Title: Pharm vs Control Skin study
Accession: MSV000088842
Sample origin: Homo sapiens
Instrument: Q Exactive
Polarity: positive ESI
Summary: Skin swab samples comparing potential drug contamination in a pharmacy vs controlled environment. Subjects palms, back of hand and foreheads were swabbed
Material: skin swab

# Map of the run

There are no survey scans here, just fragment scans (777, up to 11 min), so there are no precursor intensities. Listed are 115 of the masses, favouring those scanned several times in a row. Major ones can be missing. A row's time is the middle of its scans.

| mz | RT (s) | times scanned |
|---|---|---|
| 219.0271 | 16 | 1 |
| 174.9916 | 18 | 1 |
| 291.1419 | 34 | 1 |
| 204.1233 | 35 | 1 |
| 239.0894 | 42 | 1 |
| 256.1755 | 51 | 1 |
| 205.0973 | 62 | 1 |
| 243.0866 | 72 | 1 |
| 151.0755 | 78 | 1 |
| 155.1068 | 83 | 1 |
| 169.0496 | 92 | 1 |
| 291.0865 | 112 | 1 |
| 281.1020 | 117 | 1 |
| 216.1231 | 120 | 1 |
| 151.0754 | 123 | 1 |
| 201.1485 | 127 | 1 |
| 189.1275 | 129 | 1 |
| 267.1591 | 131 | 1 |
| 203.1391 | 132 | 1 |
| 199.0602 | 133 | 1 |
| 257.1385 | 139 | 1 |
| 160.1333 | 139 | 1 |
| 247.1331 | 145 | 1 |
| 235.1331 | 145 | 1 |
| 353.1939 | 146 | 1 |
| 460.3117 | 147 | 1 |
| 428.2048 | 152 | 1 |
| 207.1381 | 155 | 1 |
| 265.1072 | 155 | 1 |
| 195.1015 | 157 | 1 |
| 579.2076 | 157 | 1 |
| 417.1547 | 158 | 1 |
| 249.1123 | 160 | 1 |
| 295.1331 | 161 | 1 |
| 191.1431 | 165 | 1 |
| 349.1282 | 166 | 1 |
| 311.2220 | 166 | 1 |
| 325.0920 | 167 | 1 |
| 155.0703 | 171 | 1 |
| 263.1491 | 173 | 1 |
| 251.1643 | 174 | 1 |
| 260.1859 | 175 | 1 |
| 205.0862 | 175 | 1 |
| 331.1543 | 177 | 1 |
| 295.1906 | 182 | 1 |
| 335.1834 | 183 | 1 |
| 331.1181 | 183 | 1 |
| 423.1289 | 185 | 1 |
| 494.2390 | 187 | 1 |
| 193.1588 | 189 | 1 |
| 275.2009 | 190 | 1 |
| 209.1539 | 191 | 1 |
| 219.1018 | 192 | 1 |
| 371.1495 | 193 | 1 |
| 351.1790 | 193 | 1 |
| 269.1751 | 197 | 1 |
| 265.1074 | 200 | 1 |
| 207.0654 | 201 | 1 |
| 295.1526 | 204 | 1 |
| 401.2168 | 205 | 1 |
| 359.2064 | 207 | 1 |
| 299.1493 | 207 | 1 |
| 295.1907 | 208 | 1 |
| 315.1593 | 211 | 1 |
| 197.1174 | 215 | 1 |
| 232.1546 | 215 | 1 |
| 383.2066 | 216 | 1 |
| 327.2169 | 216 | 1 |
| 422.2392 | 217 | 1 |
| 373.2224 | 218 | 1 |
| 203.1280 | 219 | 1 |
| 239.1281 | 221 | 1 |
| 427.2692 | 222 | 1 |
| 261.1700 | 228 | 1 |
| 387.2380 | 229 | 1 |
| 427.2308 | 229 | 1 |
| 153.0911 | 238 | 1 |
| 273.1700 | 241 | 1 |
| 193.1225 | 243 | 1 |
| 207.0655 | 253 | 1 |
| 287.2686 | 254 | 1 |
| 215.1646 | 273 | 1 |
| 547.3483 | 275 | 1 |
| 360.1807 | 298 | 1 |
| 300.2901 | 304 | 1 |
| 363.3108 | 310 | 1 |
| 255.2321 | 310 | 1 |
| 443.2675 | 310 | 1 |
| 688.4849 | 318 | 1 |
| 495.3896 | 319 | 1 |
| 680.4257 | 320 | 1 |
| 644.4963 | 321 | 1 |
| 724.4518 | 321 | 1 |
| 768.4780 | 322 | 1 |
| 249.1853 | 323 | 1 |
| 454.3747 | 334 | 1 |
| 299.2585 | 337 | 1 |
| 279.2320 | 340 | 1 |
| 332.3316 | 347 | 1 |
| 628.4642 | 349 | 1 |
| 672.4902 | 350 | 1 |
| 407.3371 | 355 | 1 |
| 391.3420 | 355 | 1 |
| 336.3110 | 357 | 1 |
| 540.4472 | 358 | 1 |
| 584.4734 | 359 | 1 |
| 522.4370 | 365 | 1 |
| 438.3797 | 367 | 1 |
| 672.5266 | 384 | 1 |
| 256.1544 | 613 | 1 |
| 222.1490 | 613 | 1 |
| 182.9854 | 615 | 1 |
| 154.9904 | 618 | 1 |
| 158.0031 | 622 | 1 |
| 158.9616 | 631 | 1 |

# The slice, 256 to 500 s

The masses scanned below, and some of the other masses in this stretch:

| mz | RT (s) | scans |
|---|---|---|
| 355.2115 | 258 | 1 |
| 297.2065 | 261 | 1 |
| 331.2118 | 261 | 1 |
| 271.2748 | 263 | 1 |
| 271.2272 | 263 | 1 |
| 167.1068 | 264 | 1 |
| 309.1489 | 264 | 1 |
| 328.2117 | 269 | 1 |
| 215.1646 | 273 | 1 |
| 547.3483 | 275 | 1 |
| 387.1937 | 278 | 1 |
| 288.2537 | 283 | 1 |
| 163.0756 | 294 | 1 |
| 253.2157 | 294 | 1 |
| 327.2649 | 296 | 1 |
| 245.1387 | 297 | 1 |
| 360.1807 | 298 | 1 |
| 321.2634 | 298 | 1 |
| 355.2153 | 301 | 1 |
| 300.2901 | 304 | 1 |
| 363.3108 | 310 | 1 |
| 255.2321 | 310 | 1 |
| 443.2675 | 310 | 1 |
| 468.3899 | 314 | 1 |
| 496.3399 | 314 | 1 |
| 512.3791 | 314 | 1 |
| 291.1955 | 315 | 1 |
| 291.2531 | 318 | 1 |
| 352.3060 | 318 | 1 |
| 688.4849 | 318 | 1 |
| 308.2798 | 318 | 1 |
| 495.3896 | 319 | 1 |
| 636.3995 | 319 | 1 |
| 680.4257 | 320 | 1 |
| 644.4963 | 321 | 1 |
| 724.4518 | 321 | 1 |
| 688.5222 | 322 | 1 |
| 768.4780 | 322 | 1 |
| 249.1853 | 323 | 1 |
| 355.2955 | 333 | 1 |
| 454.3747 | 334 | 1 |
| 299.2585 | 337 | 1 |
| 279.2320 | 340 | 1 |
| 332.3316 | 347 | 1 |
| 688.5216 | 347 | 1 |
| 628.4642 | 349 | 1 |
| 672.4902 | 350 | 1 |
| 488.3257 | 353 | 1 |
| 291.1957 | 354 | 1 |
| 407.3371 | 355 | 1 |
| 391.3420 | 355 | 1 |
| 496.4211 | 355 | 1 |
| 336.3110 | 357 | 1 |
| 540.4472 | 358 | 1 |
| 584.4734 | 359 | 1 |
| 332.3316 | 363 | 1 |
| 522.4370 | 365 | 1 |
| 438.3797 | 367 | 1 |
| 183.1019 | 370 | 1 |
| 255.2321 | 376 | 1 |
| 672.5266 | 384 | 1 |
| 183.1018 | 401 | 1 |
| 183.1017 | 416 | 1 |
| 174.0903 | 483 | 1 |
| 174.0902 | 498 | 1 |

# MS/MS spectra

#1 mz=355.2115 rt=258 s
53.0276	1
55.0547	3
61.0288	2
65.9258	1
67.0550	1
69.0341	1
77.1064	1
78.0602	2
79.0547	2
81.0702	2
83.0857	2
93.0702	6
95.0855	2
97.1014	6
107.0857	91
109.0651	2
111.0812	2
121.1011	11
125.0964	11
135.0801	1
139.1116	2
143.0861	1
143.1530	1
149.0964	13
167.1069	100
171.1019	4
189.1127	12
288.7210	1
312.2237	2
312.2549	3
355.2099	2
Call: Assigned product ions: 167.1069 C10H15O2+, 149.0964 C10H13O+, 107.0857 C8H11+. Likely formula C19H30O6 ([M+H]+, ion C19H31O6+).

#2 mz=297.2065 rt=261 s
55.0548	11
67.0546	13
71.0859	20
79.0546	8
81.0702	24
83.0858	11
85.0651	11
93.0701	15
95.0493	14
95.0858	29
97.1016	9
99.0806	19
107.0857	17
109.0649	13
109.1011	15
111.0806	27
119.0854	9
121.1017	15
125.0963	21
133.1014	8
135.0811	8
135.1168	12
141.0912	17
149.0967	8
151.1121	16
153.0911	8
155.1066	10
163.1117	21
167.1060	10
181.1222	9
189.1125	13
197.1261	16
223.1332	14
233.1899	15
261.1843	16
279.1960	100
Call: Peaks explained: 279.1960 C17H27O3+, 111.0806 C7H11O+, 95.0858 C7H11+, 81.0702 C6H9+. Likely formula C17H28O4 ([M+H]+, ion C17H29O4+).

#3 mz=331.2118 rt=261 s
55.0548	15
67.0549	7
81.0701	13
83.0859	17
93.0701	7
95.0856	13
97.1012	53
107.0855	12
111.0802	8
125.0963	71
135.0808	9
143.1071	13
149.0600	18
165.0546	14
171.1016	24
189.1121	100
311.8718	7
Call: Likely formula C17H30O6 ([M+H]+, ion C17H31O6+).
Structure candidates for C17H30O6 [M+H]+, most likely first: 0.10 O=C(O)CCCCCCCOC(=O)CCCCCCCC(=O)O (in silico); 0.90 other

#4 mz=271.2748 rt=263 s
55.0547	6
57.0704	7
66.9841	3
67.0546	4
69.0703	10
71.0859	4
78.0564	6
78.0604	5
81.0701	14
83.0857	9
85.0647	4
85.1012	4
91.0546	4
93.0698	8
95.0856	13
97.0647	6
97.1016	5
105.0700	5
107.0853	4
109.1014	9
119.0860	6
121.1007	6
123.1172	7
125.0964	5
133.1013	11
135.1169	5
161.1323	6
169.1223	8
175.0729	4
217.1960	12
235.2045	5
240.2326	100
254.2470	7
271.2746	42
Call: Assigned ions: 240.2326 C15H30NO+, 133.1013 C10H13+, 95.0856 C7H11+, 83.0857 C6H11+, 81.0701 C6H9+, 69.0703 C5H9+. Likely formula C16H34N2O ([M+H]+, ion C16H35N2O+).

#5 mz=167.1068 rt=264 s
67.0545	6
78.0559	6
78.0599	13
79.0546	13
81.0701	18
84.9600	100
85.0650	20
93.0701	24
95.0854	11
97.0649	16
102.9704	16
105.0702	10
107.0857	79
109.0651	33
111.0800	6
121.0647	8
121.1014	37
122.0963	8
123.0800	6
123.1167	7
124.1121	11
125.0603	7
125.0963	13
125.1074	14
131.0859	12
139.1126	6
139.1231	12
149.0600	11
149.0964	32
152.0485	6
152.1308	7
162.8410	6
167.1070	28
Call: Losses from the precursor: H2O to 149.0964, C2H2O to 125.0963, CH2O2 to 121.1014, C2H4O2 to 107.0857. Fragments: 149.0964 C10H13O+, 121.1014 C9H13+, 109.0651 C7H9O+, 107.0857 C8H11+, 93.0701 C7H9+, 85.0650 C5H9O+. The ion is C10H15O2+.

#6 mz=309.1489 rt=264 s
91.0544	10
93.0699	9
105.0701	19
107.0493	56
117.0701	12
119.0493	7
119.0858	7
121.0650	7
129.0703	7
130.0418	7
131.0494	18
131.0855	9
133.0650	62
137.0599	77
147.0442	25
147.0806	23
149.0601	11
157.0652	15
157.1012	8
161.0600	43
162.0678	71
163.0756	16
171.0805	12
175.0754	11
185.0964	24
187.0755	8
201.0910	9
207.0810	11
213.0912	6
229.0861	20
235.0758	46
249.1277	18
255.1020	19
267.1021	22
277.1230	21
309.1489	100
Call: Fragments: 235.0758 C16H11O2+, 161.0600 C10H9O2+, 147.0442 C9H7O2+, 137.0599 C8H9O2+, 133.0650 C9H9O+, 107.0493 C7H7O+. The ion is C20H21O3+.

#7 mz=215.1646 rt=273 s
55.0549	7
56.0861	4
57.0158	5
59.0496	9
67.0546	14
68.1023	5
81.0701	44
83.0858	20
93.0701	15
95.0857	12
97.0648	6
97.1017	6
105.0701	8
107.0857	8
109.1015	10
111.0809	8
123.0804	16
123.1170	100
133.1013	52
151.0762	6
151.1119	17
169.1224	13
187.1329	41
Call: Assigned product ions: 133.1013 C10H13+, 123.1170 C9H15+, 81.0701 C6H9+. Likely formula C12H22O3 ([M+H]+, ion C12H23O3+). Likely class: Fatty Acyls.
Structure candidates for C12H22O3 [M+H]+, most likely first: 0.43 ethyl 9-oxodecanoate, CCOC(=O)CCCCCCCC(C)=O; 0.57 other

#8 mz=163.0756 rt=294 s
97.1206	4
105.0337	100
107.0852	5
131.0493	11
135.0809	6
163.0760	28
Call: Losses from the precursor: CH4O to 131.0493. Assigned product ions: 131.0493 C9H7O+, 105.0337 C7H5O+. Likely formula C10H10O2 ([M+H]+, ion C10H11O2+).
Structure candidates for C10H10O2 [M+H]+, most likely first: 0.28 3-methyl-2,4-benzodioxepine, CC1OC=c2ccccc2=CO1; 0.13 1-(7-methoxycyclohepta-1,3,4,6-tetraen-1-yl)ethanone, COC1=CC=C=CC=C1C(C)=O; 0.13 Allyl benzoate, C=CCOC(=O)c1ccccc1; 0.46 other

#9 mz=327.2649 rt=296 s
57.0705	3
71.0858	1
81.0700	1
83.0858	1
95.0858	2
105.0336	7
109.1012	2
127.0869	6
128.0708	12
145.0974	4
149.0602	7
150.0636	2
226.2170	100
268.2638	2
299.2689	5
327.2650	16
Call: Fragments: 299.2689 C17H35N2O2+, 226.2170 C14H28NO+, 149.0602 C9H9O2+, 128.0708 C6H10NO2+, 127.0869 C6H11N2O+, 105.0336 C7H5O+. Likely formula C18H34N2O3 ([M+H]+, ion C18H35N2O3+).

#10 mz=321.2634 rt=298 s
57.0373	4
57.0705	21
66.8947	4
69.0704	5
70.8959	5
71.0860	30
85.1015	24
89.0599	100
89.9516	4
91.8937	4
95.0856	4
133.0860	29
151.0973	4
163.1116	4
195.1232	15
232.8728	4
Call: Likely formula C17H36O5 ([M+H]+, ion C17H37O5+). Likely class: Organooxygen compounds.

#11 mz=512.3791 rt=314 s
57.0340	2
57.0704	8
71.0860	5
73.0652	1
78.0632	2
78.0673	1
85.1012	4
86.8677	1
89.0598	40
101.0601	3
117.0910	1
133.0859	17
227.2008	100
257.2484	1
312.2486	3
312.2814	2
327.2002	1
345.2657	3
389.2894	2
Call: Peaks explained: 227.2008 C14H27O2+, 133.0859 C6H13O3+, 89.0598 C4H9O2+, 85.1012 C6H13+, 71.0860 C5H11+, 57.0704 C4H9+. Likely formula C25H50O9 ([M+NH4]+, ion C25H54NO9+).

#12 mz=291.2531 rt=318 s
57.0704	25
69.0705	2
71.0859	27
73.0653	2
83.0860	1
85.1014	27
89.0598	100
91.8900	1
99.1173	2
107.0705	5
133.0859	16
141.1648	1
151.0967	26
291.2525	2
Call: Fragment formulas: 85.1014 C6H13+, 71.0859 C5H11+. The ion is C16H35O4+. Likely class: Organooxygen compounds.

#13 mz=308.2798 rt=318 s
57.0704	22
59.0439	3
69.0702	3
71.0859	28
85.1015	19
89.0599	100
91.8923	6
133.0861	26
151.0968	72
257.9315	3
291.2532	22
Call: Peaks explained: 151.0968 C6H15O4+, 71.0859 C5H11+, 57.0704 C4H9+. Likely formula C16H34O4 ([M+NH4]+, ion C16H38NO4+). Likely class: Organooxygen compounds.
Structure candidates for C16H34O4 [M+NH4]+, most likely first: 0.49 2-[2-(2-decoxyethoxy)ethoxy]ethanol, CCCCCCCCCCOCCOCCOCCO; 0.14 2-[2-[2-(8-methylnonoxy)ethoxy]ethoxy]ethanol, CC(C)CCCCCCCOCCOCCOCCO; 0.06 2-[2-[2-(3-methylnonoxy)ethoxy]ethoxy]ethanol, CCCCCCC(C)CCOCCOCCOCCO; 0.04 2-[2-[2-(7-methylnonoxy)ethoxy]ethoxy]ethanol, CCC(C)CCCCCCOCCOCCOCCO; 0.27 other

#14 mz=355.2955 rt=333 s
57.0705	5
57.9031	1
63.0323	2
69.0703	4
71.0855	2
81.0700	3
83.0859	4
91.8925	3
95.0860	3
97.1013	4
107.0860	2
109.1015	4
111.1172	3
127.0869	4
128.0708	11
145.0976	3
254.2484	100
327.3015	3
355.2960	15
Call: Assigned ions: 254.2484 C16H32NO+, 128.0708 C6H10NO2+. Likely formula C20H38N2O3 ([M+H]+, ion C20H39N2O3+).

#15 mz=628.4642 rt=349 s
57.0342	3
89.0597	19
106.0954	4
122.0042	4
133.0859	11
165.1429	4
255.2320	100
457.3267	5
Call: Fragment formulas: 255.2320 C16H31O2+, 133.0859 C6H13O3+, 89.0597 C4H9O2+. Likely formula C31H62O11 ([M+NH4]+, ion C31H66NO11+).
Structure candidates for C31H62O11 [M+NH4]+, most likely first: 0.07 CCCCCCCCCCCCCC(=O)OCCOCCOCCOCC(O)COCCOCCOCCOCCO (in silico); 0.06 CCCCCCCCCCCCCC(=O)OCCOCCOCCOCCOCC(O)COCCOCCOCCO (in silico); 0.87 other

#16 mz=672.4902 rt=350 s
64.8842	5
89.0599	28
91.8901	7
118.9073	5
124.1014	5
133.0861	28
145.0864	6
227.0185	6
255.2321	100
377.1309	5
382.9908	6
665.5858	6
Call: Fragment formulas: 255.2321 C16H31O2+, 133.0861 C6H13O3+, 89.0599 C4H9O2+. Likely formula C33H66O12 ([M+NH4]+, ion C33H70NO12+).
Structure candidates for C33H66O12 [M+NH4]+, most likely first: 0.08 CCCCCCCCCCCCCC(=O)OCCOCCOCCOCCOCC(O)COCCOCCOCCOCCO (in silico); 0.04 CCCCCCCCCCCCCC(=O)OCCOCCOCCOCCOCCOCC(O)COCCOCCOCCO (in silico); 0.88 other

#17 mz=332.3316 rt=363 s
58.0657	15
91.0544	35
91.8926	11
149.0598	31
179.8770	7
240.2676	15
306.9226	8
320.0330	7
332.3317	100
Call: [M]+ of C23H42N; probably Benzyl-dimethyl-tetradecylammonium, CCCCCCCCCCCCCC[N+](C)(C)Cc1ccccc1 or a near isomer.

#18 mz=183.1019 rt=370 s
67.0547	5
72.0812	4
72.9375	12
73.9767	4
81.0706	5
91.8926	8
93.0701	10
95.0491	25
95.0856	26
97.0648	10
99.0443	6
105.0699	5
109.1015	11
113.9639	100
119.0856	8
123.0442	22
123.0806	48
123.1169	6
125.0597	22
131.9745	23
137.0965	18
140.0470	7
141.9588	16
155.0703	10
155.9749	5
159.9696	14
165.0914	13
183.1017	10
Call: Losses from the precursor: H2O to 165.0914, CH2O2 to 137.0965, C2H4O2 to 123.0806, C2H2O3 to 109.1015. Assigned product ions: 125.0597 C7H9O2+, 123.0806 C8H11O+, 95.0856 C7H11+, 95.0491 C6H7O+. Likely formula C10H14O3 ([M+H]+, ion C10H15O3+).

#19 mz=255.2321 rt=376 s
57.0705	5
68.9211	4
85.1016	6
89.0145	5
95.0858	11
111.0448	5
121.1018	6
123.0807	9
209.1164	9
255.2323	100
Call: Assigned product ions: 123.0807 C8H11O+, 121.1018 C9H13+, 95.0858 C7H11+, 85.1016 C6H13+, 57.0705 C4H9+. Likely formula C16H30O2 ([M+H]+, ion C16H31O2+).
Structure candidates for C16H30O2 [M+H]+, most likely first: 0.44 11Z-Tetradecenyl acetate, CCC=CCCCCCCCCCCOC(C)=O; 0.08 7Z-Tetradecenyl acetate, CCCCCCC=CCCCCCCOC(C)=O; 0.07 9E-Tetradecenyl acetate, CCCCC=CCCCCCCCCOC(C)=O; 0.41 other

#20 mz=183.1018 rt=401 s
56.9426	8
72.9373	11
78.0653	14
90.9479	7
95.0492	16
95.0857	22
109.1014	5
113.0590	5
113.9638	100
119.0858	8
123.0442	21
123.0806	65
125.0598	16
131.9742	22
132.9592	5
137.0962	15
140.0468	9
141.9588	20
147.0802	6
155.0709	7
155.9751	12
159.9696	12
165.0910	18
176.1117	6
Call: Losses from the precursor: H2O to 165.0910, CH2O2 to 137.0962, C2H4O2 to 123.0806. Assigned ions: 123.0806 C8H11O+, 123.0442 C7H7O2+, 95.0857 C7H11+. Likely formula C10H14O3 ([M+H]+, ion C10H15O3+). Much of the strong signal is not assigned to this ion.

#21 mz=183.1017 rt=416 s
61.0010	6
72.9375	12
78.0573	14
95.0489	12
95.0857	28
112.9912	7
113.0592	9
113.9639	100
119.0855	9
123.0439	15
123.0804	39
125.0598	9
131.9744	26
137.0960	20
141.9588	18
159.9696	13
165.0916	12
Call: Losses from the precursor: H2O to 165.0916, CH2O2 to 137.0960, C2H4O2 to 123.0804. Fragments: 165.0916 C10H13O2+, 137.0960 C9H13O+, 123.0804 C8H11O+, 123.0439 C7H7O2+, 95.0857 C7H11+, 95.0489 C6H7O+. Likely formula C10H14O3 ([M+H]+, ion C10H15O3+). Much of the strong signal is not assigned to this ion.

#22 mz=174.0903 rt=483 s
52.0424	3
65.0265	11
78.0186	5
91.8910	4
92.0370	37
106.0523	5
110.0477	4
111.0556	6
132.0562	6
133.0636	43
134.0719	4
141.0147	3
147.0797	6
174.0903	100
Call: Losses from the precursor: HCN to 147.0797. By mass alone: 134.0719 C7H8N3+, 132.0562 C7H6N3+.

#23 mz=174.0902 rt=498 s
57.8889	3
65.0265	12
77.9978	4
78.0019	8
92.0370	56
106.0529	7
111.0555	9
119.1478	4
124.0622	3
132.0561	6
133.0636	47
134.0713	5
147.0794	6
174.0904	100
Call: Losses from the precursor: HCN to 147.0794. By mass alone: 134.0713 C7H8N3+, 132.0561 C7H6N3+.

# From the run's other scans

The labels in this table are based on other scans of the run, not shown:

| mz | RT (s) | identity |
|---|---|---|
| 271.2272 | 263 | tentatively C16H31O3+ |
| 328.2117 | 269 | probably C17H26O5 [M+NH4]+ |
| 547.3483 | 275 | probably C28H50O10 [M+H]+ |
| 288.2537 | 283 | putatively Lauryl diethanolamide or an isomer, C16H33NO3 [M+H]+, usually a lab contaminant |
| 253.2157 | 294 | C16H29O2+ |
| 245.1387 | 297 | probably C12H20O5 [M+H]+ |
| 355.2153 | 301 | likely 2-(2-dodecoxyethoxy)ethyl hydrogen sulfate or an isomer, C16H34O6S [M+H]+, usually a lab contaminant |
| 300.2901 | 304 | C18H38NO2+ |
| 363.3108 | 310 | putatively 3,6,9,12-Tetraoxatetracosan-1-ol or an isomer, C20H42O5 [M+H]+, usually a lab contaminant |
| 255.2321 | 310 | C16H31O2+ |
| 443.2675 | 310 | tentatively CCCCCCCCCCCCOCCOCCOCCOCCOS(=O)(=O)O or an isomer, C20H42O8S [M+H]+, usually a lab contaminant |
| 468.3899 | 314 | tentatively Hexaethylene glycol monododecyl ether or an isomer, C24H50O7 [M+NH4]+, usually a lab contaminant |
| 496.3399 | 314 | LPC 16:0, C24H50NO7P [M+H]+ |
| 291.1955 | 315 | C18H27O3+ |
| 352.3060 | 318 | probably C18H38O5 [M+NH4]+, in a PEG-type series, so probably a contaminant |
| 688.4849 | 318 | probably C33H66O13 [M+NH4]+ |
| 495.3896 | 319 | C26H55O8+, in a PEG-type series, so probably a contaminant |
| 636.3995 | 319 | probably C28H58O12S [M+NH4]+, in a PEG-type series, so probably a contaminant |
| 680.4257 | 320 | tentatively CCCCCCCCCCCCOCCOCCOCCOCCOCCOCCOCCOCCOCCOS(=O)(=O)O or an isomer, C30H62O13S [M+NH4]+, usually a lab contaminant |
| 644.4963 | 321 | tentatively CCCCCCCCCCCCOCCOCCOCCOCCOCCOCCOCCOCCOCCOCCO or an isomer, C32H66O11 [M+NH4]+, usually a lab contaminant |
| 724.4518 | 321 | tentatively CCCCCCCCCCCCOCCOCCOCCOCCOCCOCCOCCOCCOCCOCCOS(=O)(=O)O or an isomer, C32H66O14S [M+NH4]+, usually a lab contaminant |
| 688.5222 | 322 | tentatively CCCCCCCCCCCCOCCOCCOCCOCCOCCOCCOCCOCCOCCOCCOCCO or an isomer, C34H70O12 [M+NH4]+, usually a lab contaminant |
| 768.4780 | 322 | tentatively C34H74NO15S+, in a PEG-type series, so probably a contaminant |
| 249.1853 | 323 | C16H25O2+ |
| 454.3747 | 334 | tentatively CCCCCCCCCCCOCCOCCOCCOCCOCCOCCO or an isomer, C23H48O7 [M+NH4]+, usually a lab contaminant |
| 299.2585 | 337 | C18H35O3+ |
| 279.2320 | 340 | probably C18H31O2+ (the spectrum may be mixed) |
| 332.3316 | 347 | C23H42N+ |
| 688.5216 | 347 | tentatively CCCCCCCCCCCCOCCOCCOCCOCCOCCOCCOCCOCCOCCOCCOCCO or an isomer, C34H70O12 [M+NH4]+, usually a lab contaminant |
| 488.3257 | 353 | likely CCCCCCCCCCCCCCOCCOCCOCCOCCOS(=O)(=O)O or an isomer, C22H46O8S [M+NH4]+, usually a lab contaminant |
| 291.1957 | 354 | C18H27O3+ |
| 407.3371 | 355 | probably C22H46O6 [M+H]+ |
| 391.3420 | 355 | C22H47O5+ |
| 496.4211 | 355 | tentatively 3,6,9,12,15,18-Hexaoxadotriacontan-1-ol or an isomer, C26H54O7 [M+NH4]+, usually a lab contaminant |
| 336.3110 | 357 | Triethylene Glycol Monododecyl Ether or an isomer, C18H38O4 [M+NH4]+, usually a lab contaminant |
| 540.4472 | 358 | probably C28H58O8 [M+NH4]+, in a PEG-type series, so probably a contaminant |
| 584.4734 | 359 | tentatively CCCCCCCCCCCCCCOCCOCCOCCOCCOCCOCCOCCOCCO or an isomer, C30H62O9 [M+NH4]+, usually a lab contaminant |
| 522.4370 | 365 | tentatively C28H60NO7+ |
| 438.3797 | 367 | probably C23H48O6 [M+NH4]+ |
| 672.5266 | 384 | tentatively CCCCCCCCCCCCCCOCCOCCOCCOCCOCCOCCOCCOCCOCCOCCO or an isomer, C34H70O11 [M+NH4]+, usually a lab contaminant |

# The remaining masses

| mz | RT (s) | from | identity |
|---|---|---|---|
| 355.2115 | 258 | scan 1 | probably C19H30O6 [M+H]+ |
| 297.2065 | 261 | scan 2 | probably C17H28O4 [M+H]+ |
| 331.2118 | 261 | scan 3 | probably C17H30O6 [M+H]+ |
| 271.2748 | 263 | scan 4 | probably C16H34N2O [M+H]+ |
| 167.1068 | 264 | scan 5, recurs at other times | C10H15O2+ (perhaps background, or a peak's tail) |
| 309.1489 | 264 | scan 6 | C20H21O3+ |
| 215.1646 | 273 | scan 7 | probably C12H22O3 [M+H]+ |
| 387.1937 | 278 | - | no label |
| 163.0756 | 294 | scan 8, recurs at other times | probably C10H10O2 [M+H]+ (perhaps background, or a peak's tail) |
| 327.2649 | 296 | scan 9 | probably C18H34N2O3 [M+H]+ |
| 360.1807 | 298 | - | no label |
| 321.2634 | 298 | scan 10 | probably C17H36O5 [M+H]+ |
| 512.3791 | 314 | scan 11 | probably C25H50O9 [M+NH4]+ |
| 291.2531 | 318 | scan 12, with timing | probably [M+H]+ of the molecule that gives 308.2798 (C16H34O4), in a PEG-type series, so probably a contaminant |
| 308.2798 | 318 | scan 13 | probably C16H34O4 [M+NH4]+, in a PEG-type series, so probably a contaminant |
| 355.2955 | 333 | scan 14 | probably C20H38N2O3 [M+H]+ |
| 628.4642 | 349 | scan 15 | probably C31H62O11 [M+NH4]+ |
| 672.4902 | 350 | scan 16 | probably C33H66O12 [M+NH4]+ |
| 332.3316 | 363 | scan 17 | likely Benzyl-dimethyl-tetradecylammonium or an isomer, C23H42N [M]+, usually a lab contaminant |
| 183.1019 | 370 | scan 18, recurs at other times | probably C10H14O3 [M+H]+ (perhaps background, or a peak's tail) |
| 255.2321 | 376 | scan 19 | probably C16H30O2 [M+H]+ |
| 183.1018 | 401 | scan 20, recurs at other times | probably C10H14O3 [M+H]+ (the spectrum may be mixed) (perhaps background, or a peak's tail) |
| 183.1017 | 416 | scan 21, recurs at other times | probably C10H14O3 [M+H]+ (the spectrum may be mixed) (perhaps background, or a peak's tail) |
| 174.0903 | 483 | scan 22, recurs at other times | no label (perhaps background, or a peak's tail) |
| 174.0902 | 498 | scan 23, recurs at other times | no label (perhaps background, or a peak's tail) |

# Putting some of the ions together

- At 318 s, 2 masses probably come from one molecule, C16H34O4, in a PEG-type series, so probably a contaminant: 308.2798 [M+NH4]+ and 291.2531 [M+H]+.